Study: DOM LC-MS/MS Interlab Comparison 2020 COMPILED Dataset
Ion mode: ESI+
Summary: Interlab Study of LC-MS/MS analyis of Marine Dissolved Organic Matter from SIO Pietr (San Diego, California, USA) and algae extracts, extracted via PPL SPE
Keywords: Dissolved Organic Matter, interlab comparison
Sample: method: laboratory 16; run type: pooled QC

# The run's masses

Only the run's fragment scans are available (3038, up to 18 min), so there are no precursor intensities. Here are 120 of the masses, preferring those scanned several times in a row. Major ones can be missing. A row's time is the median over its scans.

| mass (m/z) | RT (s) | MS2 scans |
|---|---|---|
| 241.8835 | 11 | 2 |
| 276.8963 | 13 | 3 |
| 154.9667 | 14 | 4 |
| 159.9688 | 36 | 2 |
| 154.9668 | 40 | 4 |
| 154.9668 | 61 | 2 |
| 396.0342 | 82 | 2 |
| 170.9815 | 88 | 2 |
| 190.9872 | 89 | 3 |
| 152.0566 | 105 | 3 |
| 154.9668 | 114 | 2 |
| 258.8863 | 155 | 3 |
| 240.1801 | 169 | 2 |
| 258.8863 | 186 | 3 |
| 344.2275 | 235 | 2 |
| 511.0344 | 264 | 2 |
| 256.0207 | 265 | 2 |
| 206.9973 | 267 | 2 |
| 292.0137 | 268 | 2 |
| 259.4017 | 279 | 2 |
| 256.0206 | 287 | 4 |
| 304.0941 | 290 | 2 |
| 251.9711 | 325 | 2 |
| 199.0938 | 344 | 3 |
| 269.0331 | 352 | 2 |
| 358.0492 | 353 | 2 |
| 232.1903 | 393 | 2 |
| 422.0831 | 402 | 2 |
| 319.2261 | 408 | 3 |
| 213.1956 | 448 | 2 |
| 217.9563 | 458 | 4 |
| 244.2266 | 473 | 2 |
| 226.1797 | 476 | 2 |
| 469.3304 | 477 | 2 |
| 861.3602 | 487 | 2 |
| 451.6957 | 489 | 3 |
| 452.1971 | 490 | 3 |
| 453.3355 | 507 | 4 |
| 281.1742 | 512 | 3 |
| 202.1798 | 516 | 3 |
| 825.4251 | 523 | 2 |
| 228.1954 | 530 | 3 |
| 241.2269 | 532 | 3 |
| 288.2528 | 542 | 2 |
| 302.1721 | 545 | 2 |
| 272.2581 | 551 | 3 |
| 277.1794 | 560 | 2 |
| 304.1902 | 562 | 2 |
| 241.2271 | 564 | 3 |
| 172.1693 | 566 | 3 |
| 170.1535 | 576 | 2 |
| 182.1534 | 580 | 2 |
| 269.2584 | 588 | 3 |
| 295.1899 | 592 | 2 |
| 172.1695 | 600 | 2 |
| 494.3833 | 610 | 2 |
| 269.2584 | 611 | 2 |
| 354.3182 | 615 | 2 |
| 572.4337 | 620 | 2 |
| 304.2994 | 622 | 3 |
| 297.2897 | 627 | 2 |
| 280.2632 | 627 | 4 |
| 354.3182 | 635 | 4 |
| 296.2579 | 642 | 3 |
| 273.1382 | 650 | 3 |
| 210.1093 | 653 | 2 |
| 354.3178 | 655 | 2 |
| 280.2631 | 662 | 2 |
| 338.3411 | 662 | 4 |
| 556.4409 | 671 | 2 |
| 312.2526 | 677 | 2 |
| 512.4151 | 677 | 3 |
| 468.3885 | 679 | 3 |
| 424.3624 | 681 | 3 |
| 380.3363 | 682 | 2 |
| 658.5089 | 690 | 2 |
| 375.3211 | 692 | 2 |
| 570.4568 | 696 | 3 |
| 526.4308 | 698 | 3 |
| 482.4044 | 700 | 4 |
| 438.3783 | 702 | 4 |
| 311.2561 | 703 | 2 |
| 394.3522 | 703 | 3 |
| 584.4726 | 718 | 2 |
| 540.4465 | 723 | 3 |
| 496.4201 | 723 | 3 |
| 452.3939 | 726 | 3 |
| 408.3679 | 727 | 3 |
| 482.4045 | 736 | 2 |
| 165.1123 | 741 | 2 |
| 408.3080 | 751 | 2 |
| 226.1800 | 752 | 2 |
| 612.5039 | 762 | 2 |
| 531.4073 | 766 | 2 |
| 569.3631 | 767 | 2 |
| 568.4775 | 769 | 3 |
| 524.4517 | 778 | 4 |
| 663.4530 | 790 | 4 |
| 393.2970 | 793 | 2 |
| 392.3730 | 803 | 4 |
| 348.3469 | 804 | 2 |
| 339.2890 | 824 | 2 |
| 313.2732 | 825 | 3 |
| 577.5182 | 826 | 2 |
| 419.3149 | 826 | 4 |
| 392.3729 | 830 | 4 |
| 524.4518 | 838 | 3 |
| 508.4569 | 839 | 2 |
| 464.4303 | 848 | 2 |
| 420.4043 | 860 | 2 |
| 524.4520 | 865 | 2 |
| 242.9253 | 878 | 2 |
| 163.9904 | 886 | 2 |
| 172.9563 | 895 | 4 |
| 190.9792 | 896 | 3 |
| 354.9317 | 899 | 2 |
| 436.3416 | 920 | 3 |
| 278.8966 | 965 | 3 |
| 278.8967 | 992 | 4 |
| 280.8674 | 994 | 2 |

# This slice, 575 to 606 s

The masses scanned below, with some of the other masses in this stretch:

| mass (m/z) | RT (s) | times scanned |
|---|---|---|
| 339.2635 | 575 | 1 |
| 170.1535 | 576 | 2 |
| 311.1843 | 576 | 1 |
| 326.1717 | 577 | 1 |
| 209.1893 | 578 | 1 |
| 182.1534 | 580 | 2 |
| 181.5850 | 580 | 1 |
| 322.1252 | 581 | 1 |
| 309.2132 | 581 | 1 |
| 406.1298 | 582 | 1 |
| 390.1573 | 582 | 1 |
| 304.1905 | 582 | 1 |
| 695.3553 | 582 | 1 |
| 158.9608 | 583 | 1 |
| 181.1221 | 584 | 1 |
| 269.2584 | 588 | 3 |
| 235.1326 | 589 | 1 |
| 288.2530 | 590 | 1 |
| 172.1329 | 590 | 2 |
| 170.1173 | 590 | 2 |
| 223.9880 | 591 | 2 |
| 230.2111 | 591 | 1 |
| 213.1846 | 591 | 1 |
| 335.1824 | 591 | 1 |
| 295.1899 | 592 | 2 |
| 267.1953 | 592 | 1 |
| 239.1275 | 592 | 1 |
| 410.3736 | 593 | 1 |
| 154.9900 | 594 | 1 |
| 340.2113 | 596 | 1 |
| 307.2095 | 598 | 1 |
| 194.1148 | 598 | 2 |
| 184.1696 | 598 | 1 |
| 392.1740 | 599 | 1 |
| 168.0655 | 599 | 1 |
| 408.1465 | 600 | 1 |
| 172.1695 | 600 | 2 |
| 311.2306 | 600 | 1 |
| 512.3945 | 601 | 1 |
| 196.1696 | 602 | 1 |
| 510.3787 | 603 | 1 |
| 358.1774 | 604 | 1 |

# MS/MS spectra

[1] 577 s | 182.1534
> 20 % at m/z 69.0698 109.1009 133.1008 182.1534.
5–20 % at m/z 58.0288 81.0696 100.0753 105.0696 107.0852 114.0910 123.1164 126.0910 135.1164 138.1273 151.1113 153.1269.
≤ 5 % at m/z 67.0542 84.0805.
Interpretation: The ion is C11H20NO+. Confidence 0.99.

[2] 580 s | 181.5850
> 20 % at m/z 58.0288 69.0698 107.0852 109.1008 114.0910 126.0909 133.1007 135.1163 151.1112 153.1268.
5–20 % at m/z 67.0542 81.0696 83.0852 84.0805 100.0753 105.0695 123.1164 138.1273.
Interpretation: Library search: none. No formula scored well.

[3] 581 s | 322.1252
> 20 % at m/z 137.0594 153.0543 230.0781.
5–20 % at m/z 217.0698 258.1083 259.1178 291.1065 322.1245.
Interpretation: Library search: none. Ranked ion formulas (unconfirmed): C14H21NNaO6+ 0.13.

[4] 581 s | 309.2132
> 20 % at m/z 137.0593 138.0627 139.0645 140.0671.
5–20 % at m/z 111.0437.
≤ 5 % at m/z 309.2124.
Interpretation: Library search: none. No formula scored well.

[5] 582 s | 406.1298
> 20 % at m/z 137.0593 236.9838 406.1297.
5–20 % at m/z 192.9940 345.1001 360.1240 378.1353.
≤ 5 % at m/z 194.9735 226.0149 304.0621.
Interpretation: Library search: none. No formula scored well. Losses from the precursor: CO to 378.1353, CH2O2 to 360.1240.

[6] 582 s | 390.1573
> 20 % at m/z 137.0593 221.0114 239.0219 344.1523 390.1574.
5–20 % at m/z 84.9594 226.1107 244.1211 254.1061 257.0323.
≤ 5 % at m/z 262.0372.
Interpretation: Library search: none. No formula scored well. Losses from the precursor: CH2O2 to 344.1523.

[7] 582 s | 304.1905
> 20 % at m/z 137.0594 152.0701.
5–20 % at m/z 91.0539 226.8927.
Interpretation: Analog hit: 3-hydroxydecanoyl dopamine | CCCCCCCC(O)CC(=O)NCCc1ccc(O)c(O)c1 | [M+H-H2O]+ | delta -2.0157 | -H2. Ion formula C18H26NO3+. The formula is firmer than the structure.

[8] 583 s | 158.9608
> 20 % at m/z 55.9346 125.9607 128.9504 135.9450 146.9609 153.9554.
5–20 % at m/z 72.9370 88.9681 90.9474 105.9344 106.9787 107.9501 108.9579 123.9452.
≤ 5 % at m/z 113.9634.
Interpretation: Reads as inorganic or metal-containing ion. Confidence 0.80.

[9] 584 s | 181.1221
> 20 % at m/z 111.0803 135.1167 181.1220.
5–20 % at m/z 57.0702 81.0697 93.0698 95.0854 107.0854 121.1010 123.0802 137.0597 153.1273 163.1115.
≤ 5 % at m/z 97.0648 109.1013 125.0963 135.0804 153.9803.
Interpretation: Likely formula C11H16O2 ([M+H]+, ion C11H17O2+). Confidence 0.86.

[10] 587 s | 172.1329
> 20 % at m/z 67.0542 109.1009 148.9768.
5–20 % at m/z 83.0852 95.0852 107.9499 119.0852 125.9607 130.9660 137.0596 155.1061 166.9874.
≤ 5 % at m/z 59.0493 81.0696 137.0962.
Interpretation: Likely formula C9H14O2 ([M+NH4]+, ion C9H18NO2+). Confidence 0.90.

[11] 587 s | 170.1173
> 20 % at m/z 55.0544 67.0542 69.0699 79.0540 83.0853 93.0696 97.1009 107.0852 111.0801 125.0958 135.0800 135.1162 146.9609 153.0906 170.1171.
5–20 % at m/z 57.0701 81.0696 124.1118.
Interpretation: The ion is C9H16NO2+. Confidence 1.00.

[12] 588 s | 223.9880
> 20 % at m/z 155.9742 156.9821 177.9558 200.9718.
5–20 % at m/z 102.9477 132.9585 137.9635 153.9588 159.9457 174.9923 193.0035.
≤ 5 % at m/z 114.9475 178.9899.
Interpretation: Reads as inorganic or metal-containing ion. Confidence 0.80.

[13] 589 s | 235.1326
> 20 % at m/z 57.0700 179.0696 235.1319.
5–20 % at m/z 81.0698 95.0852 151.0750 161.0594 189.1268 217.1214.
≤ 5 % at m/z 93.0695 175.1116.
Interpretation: The ion is C14H19O3+. Confidence 1.00.

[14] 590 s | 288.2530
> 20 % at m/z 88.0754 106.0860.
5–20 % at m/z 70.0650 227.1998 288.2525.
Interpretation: Level 2: Lauryl diethanolamide | C16H33NO3 | [M+H]+ | C(CO)N(CCO)C(=O)CCCCCCCCCCC The spectrum does not place double bonds or branches. (Fatty Acyls)

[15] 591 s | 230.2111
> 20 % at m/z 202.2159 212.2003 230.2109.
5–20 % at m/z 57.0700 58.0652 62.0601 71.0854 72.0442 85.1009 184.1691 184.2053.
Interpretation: Likely formula C13H27NO2 ([M+H]+, ion C13H28NO2+). Confidence 0.93.

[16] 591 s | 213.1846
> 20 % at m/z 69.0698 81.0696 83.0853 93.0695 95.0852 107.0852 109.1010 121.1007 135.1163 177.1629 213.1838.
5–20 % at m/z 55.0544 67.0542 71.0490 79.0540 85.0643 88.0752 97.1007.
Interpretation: Likely formula C13H24O2 ([M+H]+, ion C13H25O2+). Confidence 0.91.

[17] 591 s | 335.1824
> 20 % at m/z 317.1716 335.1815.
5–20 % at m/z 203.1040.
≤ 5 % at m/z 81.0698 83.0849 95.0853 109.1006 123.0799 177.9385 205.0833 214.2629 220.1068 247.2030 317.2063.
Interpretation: Ion formula probably C17H28NaO5+. Confidence 0.89.

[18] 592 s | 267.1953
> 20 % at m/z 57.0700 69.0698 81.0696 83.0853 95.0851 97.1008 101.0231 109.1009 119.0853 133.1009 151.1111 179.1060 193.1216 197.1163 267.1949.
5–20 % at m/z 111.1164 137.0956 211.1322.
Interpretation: The ion is C16H27O3+. Confidence 1.00.

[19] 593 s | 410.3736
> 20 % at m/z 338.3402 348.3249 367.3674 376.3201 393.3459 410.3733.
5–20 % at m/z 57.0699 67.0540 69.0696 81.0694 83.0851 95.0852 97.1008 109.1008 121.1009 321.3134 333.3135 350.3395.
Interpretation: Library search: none. Ranked ion formulas (unconfirmed): C24H48N3O2+ 0.94. Top candidate: [M+H]+ of C24H47N3O2. Losses from the precursor: NH3 to 393.3459, HNCO to 367.3674.

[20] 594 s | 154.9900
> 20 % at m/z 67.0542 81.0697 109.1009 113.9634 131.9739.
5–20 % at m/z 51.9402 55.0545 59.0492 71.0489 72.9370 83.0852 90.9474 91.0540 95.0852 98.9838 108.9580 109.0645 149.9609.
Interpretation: Probably not a sample metabolite as such: iron adduct ion, FeC4H7N2O+. Confidence 0.96.

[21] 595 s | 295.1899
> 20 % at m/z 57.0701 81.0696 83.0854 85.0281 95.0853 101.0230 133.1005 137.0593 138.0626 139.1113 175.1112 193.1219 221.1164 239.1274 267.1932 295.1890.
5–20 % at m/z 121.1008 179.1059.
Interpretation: Likely formula C17H26O4 ([M+H]+, ion C17H27O4+). Confidence 0.84.

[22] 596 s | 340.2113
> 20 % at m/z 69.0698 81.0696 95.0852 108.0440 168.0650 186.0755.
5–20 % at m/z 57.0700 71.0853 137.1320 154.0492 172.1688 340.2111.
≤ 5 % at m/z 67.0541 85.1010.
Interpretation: The ion is C18H30NO5+. Confidence 1.00.

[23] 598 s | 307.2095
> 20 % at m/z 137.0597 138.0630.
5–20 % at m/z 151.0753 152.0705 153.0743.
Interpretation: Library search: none. No formula scored well.

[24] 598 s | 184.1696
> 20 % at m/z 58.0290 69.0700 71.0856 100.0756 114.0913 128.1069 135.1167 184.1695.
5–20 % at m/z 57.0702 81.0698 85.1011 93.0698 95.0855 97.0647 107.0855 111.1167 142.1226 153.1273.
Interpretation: Likely the lipid FA 10:1 amide of methylamine (C11H21NO, [M+H]+). Confidence 0.83.

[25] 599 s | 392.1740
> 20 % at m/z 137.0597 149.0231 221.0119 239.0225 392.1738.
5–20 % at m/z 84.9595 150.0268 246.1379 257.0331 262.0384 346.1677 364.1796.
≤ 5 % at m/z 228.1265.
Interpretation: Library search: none. No formula scored well.

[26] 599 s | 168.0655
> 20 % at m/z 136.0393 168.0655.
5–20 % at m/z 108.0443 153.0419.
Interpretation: The ion is C8H10NO3+. Confidence 1.00.

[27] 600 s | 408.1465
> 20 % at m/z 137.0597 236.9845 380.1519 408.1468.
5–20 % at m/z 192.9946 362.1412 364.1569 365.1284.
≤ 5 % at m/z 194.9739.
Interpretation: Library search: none. Ranked ion formulas (unconfirmed): C20H26NO6S+ 0.59; C14H27NNaO11+ 0.27. Top candidate: [M+H]+ of C20H25NO6S. Losses from the precursor: CO to 380.1519, CH2O2 to 362.1412.

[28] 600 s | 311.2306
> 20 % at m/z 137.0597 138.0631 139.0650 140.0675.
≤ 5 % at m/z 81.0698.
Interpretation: Ion formula probably C17H31N2O3+. Some main peaks are unassigned, so the spectrum may be mixed.

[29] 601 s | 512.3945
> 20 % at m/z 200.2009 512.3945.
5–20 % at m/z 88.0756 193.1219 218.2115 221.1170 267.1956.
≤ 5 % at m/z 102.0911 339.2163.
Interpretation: Likely formula C29H53NO6 ([M+H]+, ion C29H54NO6+). Confidence 0.78.

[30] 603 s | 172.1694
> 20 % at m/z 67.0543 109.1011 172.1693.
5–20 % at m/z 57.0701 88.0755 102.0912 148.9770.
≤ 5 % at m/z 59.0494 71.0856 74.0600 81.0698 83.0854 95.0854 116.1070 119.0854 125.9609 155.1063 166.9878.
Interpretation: Likely formula C10H21NO ([M+H]+, ion C10H22NO+). Confidence 0.98.
Candidates for C10H21NO [M+H]+, with the chance of each:
Decanamide, CCCCCCCCCC(N)=O, p=44%
other, p=56%

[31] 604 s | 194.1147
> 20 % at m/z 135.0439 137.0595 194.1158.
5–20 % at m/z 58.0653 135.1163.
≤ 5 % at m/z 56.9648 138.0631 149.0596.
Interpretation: The ion is C9H17NNaO2+. This ion alone may not settle the call.

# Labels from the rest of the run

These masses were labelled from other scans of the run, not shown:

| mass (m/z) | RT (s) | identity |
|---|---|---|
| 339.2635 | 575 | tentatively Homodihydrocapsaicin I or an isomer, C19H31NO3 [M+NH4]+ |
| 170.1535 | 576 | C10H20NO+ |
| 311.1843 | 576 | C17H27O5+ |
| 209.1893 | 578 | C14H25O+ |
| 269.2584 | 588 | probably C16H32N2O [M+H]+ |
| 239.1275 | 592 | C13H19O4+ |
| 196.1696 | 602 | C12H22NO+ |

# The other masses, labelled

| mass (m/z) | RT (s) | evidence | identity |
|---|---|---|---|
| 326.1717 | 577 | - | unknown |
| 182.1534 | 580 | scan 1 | C11H20NO+ |
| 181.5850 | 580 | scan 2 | unknown |
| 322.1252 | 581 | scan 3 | unknown |
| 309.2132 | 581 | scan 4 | unknown |
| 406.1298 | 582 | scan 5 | unknown |
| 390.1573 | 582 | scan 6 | unknown |
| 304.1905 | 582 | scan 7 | C18H26NO3+ |
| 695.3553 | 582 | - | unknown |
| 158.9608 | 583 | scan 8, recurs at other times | probably an inorganic or metal-containing ion (perhaps background, or a peak's tail) |
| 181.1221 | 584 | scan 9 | probably C11H16O2 [M+H]+ |
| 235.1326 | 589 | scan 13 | C14H19O3+ |
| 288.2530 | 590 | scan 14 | putatively Lauryl diethanolamide or an isomer, C16H33NO3 [M+H]+, usually a lab contaminant |
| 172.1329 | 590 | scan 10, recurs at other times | probably C9H14O2 [M+NH4]+ (perhaps background, or a peak's tail) |
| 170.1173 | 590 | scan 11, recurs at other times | C9H16NO2+ (perhaps background, or a peak's tail) |
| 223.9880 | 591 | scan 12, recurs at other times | probably an inorganic or metal-containing ion (perhaps background, or a peak's tail) |
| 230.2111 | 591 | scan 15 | probably C13H27NO2 [M+H]+ |
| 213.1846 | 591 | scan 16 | probably C13H24O2 [M+H]+ |
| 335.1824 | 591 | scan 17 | tentatively C17H28NaO5+ |
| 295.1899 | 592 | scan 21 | probably C17H26O4 [M+H]+ |
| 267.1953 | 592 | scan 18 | C16H27O3+ |
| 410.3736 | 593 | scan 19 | unknown |
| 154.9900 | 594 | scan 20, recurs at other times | probably an iron adduct ion (perhaps background, or a peak's tail) |
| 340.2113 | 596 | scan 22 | C18H30NO5+ |
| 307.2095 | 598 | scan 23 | unknown |
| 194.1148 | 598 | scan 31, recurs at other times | probably C9H17NNaO2+ (perhaps background, or a peak's tail) |
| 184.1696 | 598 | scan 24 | likely FA 10:1 amide of methylamine, C11H21NO [M+H]+ |
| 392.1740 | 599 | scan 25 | unknown |
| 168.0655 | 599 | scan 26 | C8H10NO3+ |
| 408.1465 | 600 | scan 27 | unknown |
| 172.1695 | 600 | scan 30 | probably C10H21NO [M+H]+ |
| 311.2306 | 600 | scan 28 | tentatively C17H31N2O3+ (the spectrum may be mixed) |
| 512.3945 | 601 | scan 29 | probably C29H53NO6 [M+H]+ |
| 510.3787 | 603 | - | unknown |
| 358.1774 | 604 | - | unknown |